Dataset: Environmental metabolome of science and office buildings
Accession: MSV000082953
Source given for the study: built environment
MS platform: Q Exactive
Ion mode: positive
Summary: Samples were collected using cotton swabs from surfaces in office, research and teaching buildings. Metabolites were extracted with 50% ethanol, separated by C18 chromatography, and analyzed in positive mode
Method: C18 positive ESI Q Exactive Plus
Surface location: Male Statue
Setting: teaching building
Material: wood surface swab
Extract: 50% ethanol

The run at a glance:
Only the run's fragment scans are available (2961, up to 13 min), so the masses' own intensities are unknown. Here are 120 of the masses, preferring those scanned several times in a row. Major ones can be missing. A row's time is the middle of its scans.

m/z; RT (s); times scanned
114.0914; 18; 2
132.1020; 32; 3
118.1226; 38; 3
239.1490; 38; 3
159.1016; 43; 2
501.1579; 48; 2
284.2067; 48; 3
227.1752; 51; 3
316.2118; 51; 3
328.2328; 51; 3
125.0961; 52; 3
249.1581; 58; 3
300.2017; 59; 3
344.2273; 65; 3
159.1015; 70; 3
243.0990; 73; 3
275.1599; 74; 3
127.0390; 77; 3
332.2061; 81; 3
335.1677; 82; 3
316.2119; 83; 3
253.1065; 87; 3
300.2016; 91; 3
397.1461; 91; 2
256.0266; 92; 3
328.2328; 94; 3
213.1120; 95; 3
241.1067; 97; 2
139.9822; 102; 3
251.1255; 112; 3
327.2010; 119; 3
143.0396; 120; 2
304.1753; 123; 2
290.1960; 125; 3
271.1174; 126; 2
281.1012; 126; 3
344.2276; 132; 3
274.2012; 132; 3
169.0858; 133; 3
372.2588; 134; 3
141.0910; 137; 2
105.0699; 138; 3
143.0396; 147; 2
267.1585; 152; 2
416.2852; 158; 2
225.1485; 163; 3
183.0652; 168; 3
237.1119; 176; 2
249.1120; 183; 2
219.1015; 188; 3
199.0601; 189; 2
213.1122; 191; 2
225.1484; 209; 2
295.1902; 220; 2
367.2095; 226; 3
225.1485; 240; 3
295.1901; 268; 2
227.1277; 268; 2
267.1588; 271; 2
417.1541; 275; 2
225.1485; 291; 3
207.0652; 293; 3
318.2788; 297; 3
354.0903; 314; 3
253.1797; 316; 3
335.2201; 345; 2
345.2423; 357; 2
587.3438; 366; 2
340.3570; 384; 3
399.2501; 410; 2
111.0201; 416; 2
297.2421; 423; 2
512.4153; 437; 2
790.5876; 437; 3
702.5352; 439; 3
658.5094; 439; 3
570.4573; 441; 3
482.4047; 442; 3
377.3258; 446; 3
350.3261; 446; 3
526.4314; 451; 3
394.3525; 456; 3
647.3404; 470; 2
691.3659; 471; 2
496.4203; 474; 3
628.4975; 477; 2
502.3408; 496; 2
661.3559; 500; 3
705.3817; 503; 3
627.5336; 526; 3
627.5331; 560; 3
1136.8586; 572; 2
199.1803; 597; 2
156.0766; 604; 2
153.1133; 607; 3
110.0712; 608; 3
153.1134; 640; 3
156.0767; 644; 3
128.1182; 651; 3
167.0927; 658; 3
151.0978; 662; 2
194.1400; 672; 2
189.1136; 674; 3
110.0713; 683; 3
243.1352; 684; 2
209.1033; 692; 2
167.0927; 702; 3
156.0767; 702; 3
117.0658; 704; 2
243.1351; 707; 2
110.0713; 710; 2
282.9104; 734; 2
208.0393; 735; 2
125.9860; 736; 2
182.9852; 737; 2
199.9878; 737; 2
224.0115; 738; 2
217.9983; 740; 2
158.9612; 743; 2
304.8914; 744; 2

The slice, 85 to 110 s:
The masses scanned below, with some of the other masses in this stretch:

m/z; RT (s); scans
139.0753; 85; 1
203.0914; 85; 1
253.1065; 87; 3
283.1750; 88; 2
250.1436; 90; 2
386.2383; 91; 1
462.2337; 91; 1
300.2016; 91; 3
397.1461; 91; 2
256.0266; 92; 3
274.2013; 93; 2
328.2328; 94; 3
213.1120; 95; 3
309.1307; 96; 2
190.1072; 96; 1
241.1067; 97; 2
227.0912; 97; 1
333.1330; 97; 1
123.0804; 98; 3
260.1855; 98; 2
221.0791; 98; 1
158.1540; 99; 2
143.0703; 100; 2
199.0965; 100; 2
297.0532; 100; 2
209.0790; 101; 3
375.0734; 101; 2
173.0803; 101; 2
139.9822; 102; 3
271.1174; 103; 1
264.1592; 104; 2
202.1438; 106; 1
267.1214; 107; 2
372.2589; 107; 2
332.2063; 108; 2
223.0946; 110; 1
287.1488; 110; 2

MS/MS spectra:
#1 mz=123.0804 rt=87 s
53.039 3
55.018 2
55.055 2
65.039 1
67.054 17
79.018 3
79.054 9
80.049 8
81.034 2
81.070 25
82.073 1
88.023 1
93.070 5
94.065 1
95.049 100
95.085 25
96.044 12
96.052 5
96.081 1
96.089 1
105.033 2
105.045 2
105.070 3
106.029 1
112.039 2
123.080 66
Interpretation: Composition C8H11O+; not identified further. Estimated probability 1.00.
Peaks:
  123.080 C8H11O+ (precursor)
  95.085 C7H11+
  95.049 C6H7O+
  93.070 C7H9+
  81.070 C6H9+
  79.054 C6H7+
  67.054 C5H7+

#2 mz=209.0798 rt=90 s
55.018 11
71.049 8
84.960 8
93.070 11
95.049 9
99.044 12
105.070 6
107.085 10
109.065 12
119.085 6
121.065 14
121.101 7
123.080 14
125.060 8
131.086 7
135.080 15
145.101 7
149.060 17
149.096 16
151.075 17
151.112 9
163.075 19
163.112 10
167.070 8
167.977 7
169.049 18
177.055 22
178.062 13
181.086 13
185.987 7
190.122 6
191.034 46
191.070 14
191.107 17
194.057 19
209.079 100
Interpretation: Precursor loses CH4O to 177.055, CH2O2 to 163.075, C2H4O2 to 149.060, C2H2O3 to 135.080. By mass alone: 169.049 C8H9O4+, 151.075 C9H11O2+, 149.096 C10H13O+, 135.080 C9H11O+, 131.086 C10H11+, 125.060 C7H9O2+, 123.080 C8H11O+, 121.101 C9H13+, 121.065 C8H9O+, 119.085 C9H11+, 109.065 C7H9O+, 107.085 C8H11+, 105.070 C8H9+, 99.044 C5H7O2+, 95.049 C6H7O+, 93.070 C7H9+, 71.049 C4H7O+, 55.018 C3H3O+.

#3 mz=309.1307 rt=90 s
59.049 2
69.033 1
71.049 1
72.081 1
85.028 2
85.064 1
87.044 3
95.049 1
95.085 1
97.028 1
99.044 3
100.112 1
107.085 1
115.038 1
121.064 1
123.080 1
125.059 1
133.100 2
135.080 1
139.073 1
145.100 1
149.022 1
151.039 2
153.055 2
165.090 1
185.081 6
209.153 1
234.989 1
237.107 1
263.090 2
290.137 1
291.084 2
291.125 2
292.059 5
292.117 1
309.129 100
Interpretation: Likely formula C14H22O6 ([M+Na]+, ion C14H22NaO6+). A better scan would help confirm this. Estimated probability 0.74.
Peaks:
  309.129 C14H22NaO6+ (precursor)
  263.090 C12H16NaO5+
  185.081 C9H13O4+
  165.090 C10H13O2+
  153.055 C8H9O3+
  151.039 C8H7O3+
  145.100 C11H13+
  139.073 C6H12NaO2+
  135.080 C9H11O+
  133.100 C10H13+
  125.059 C7H9O2+
  123.080 C8H11O+
  121.064 C8H9O+
  115.038 C5H7O3+
  107.085 C8H11+
  99.044 C5H7O2+
  97.028 C5H5O2+
  95.085 C7H11+
  95.049 C6H7O+
  87.044 C4H7O2+
  85.064 C5H9O+
  85.028 C4H5O2+
  71.049 C4H7O+
  69.033 C4H5O+
  59.049 C3H7O+

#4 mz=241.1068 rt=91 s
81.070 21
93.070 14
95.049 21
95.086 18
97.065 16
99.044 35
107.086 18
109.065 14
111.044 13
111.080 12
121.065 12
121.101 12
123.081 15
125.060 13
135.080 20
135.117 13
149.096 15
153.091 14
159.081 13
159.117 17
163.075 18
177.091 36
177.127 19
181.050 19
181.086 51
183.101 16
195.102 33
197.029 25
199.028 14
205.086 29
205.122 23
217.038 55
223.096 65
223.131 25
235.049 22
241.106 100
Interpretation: Likely formula C12H16O5 ([M+H]+, ion C12H17O5+). A better scan would help confirm this. Estimated probability 0.80.
Peaks:
  241.106 C12H17O5+ (precursor)
  223.096 C12H15O4+
  205.086 C12H13O3+
  195.102 C11H15O3+
  183.101 C10H15O3+
  181.086 C10H13O3+
  181.050 C9H9O4+
  177.091 C11H13O2+
  163.075 C10H11O2+
  159.081 C11H11O+
  153.091 C9H13O2+
  149.096 C10H13O+
  135.117 C10H15+
  135.080 C9H11O+
  125.060 C7H9O2+
  123.081 C8H11O+
  121.101 C9H13+
  121.065 C8H9O+
  111.080 C7H11O+
  111.044 C6H7O2+
  109.065 C7H9O+
  107.086 C8H11+
  99.044 C5H7O2+
  97.065 C6H9O+
  95.086 C7H11+
  95.049 C6H7O+
  93.070 C7H9+
  81.070 C6H9+

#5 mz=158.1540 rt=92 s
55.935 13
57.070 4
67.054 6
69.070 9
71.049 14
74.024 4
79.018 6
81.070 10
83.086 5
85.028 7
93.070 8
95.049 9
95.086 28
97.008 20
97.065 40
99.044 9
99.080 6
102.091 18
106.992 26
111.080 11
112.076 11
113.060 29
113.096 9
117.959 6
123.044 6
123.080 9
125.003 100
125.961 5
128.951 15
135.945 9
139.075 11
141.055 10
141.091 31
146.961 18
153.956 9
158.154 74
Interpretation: Best ion formula, uncertain: C9H20NO+. Some main peaks are unassigned, so the spectrum may be mixed.

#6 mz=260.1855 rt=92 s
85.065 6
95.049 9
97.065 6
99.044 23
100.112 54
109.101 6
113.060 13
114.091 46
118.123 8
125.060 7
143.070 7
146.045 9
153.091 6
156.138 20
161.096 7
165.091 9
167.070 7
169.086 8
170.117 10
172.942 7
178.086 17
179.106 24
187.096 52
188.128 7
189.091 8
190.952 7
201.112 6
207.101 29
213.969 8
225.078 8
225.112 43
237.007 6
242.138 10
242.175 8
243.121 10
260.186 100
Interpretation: Composition C13H26NO4+; not identified further. Estimated probability 0.99.
Peaks:
  260.186 C13H26NO4+ (precursor)
  242.175 C13H24NO3+
  201.112 C10H17O4+
  188.128 C9H18NO3+
  187.096 C9H15O4+
  179.106 C11H15O2+
  170.117 C9H16NO2+
  165.091 C10H13O2+
  161.096 C11H13O+
  156.138 C9H18NO+
  146.045 C5H8NO4+
  143.070 C7H11O3+
  125.060 C7H9O2+
  118.123 C6H16NO+
  114.091 C6H12NO+
  113.060 C6H9O2+
  109.101 C8H13+
  100.112 C6H14N+
  99.044 C5H7O2+
  97.065 C6H9O+
  95.049 C6H7O+
  85.065 C5H9O+

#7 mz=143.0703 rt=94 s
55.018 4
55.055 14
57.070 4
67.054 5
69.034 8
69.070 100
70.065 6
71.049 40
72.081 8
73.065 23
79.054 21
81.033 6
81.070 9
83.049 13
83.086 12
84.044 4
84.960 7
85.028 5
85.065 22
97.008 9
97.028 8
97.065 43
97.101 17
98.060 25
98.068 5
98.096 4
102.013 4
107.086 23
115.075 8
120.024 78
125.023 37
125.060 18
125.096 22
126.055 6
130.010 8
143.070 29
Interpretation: Composition C7H11O3+; not identified further. Estimated probability 0.99.
Peaks:
  143.070 C7H11O3+ (precursor)
  125.060 C7H9O2+
  115.075 C6H11O2+
  97.065 C6H9O+
  97.028 C5H5O2+
  85.065 C5H9O+
  85.028 C4H5O2+
  83.049 C5H7O+
  81.070 C6H9+
  81.033 C5H5O+
  79.054 C6H7+
  73.065 C4H9O+
  71.049 C4H7O+
  69.070 C5H9+
  69.034 C4H5O+
  67.054 C5H7+
  57.070 C4H9+
  55.055 C4H7+
  55.018 C3H3O+

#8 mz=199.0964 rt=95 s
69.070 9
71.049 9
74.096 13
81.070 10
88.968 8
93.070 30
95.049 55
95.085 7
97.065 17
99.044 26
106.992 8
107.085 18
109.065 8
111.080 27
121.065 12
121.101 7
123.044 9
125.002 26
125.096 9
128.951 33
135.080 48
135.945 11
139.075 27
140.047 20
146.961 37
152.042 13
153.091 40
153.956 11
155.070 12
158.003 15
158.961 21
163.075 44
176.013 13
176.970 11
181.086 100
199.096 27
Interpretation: Likely formula C10H14O4 ([M+H]+, ion C10H15O4+). Estimated probability 0.82.
Peaks:
  199.096 C10H15O4+ (precursor)
  181.086 C10H13O3+
  163.075 C10H11O2+
  155.070 C8H11O3+
  153.091 C9H13O2+
  140.047 C7H8O3+•
  139.075 C8H11O2+
  135.080 C9H11O+
  125.096 C8H13O+
  123.044 C7H7O2+
  121.101 C9H13+
  121.065 C8H9O+
  111.080 C7H11O+
  109.065 C7H9O+
  107.085 C8H11+
  99.044 C5H7O2+
  97.065 C6H9O+
  95.085 C7H11+
  95.049 C6H7O+
  93.070 C7H9+
  81.070 C6H9+
  71.049 C4H7O+
  69.070 C5H9+

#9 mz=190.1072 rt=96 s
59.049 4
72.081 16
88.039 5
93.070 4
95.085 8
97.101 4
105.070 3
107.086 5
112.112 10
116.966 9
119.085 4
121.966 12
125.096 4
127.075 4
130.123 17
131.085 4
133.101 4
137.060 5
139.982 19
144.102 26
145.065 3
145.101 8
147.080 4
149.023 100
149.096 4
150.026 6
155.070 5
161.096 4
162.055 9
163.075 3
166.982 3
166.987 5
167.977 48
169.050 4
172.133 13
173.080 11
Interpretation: Composition C8H16NO4+; not identified further. Some main peaks are unassigned, so the spectrum may be mixed.

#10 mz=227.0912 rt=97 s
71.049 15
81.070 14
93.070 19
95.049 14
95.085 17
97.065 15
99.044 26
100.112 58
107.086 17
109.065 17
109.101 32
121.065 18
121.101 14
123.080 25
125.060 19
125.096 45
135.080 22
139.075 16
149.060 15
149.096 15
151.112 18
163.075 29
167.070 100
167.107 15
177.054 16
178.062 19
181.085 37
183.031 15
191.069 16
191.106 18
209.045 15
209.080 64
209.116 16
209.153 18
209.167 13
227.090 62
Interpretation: Likely formula C11H14O5 ([M+H]+, ion C11H15O5+). Estimated probability 0.75.
Peaks:
  227.090 C11H15O5+ (precursor)
  209.080 C11H13O4+
  191.069 C11H11O3+
  181.085 C10H13O3+
  178.062 C10H10O3+•
  177.054 C10H9O3+
  167.070 C9H11O3+
  163.075 C10H11O2+
  149.096 C10H13O+
  149.060 C9H9O2+
  139.075 C8H11O2+
  135.080 C9H11O+
  125.096 C8H13O+
  125.060 C7H9O2+
  123.080 C8H11O+
  121.101 C9H13+
  121.065 C8H9O+
  109.101 C8H13+
  109.065 C7H9O+
  107.086 C8H11+
  99.044 C5H7O2+
  97.065 C6H9O+
  95.085 C7H11+
  95.049 C6H7O+
  93.070 C7H9+
  81.070 C6H9+
  71.049 C4H7O+

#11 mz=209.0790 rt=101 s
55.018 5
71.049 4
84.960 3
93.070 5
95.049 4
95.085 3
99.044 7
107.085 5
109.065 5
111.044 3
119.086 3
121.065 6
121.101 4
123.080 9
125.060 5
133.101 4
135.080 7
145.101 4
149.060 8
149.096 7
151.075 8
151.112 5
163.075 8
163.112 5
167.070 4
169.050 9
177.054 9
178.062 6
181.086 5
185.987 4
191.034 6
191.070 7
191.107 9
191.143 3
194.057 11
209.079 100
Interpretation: Best ion formula, uncertain: C9H14NaO4+. Another ion of the same compound would help confirm this.

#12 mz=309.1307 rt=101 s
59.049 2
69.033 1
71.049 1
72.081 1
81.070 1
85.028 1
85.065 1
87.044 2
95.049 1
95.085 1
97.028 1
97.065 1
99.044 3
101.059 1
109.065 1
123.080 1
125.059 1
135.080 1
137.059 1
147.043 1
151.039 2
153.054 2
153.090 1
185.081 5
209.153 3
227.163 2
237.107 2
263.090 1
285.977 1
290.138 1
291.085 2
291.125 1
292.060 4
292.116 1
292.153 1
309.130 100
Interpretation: Likely formula C14H22O6 ([M+Na]+, ion C14H22NaO6+). A better scan would help confirm this. Estimated probability 0.75.
Peaks:
  309.130 C14H22NaO6+ (precursor)
  263.090 C12H16NaO5+
  185.081 C9H13O4+
  153.090 C9H13O2+
  153.054 C8H9O3+
  151.039 C8H7O3+
  147.043 C9H7O2+
  137.059 C8H9O2+
  135.080 C9H11O+
  125.059 C7H9O2+
  123.080 C8H11O+
  109.065 C7H9O+
  101.059 C5H9O2+
  99.044 C5H7O2+
  97.065 C6H9O+
  97.028 C5H5O2+
  95.085 C7H11+
  95.049 C6H7O+
  87.044 C4H7O2+
  85.065 C5H9O+
  85.028 C4H5O2+
  81.070 C6H9+
  71.049 C4H7O+
  69.033 C4H5O+
  59.049 C3H7O+

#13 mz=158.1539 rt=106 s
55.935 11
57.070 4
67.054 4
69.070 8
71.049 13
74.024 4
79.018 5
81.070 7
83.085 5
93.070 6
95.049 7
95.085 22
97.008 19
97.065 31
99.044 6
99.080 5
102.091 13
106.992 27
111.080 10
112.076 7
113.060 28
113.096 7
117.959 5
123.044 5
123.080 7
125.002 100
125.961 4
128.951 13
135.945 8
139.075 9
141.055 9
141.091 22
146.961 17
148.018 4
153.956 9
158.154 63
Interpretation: Best ion formula, uncertain: C9H20NO+. Some main peaks are unassigned, so the spectrum may be mixed.

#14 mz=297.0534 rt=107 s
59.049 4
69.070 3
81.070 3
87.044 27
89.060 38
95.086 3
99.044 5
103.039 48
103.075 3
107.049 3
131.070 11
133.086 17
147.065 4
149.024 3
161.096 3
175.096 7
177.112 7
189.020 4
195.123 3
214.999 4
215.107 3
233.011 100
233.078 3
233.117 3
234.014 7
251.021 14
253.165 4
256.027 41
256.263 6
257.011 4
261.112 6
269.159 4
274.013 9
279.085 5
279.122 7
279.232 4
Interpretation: By mass alone: 131.070 C6H11O3+, 103.039 C4H7O3+, 89.060 C4H9O2+, 87.044 C4H7O2+.

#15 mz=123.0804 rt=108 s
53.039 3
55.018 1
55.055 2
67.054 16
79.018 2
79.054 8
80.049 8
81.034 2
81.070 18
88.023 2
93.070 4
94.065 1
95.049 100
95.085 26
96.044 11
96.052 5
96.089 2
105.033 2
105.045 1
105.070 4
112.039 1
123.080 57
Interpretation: Likely formula C8H10O ([M+H]+, ion C8H11O+). Estimated probability 0.85.
Chance of each structure for C8H10O [M+H]+:
  4-Ethylphenol, CCc1ccc(O)cc1 (0.06)
  2-Phenylethanol, OCCc1ccccc1 (0.03)
  2-Ethylphenol, CCc1ccccc1O (0.03)
  other (0.88)
Peaks:
  123.080 C8H11O+ (precursor)
  95.085 C7H11+
  95.049 C6H7O+
  93.070 C7H9+
  81.070 C6H9+
  79.054 C6H7+
  67.054 C5H7+

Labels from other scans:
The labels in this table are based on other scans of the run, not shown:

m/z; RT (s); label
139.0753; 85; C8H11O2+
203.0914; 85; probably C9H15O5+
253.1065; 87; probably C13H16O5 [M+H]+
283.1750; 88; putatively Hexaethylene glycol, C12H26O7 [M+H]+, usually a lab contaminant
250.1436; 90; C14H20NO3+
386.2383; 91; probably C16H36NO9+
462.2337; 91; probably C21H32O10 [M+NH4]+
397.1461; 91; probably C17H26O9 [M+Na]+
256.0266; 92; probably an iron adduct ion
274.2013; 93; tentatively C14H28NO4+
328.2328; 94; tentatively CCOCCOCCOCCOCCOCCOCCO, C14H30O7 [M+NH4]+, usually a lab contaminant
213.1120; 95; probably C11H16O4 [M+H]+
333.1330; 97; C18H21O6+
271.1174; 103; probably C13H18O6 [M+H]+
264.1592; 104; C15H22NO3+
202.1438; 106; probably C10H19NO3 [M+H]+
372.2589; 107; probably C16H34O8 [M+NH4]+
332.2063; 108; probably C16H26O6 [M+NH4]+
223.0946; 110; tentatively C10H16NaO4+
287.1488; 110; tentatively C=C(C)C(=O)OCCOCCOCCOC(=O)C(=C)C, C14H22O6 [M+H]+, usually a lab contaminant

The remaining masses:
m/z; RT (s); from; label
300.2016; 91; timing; probably [M+NH4]+ of the molecule that gives 283.1750 (putatively Hexaethylene glycol), usually a lab contaminant
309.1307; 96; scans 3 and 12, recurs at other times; probably C14H22O6 [M+Na]+ (perhaps background, or a peak's tail)
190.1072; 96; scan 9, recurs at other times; probably C8H16NO4+ (the spectrum may be mixed) (perhaps background, or a peak's tail)
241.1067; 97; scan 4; probably C12H16O5 [M+H]+
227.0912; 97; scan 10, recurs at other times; probably C11H14O5 [M+H]+ (perhaps background, or a peak's tail)
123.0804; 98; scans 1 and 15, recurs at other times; probably C8H10O [M+H]+ (perhaps background, or a peak's tail)
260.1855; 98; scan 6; C13H26NO4+
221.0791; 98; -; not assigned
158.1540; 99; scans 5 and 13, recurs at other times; tentatively C9H20NO+ (the spectrum may be mixed) (perhaps background, or a peak's tail)
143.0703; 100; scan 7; C7H11O3+
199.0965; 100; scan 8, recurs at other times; probably C10H14O4 [M+H]+ (perhaps background, or a peak's tail)
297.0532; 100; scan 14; not assigned
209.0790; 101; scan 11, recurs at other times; tentatively C9H14NaO4+ (perhaps background, or a peak's tail)
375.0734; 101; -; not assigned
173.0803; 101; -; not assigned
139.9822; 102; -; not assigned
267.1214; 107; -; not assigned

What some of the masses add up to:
- At 88 s, 2 masses probably come from one molecule, putatively Hexaethylene glycol (C12H26O7), usually a lab contaminant: 283.1750 [M+H]+ and 300.2016 [M+NH4]+.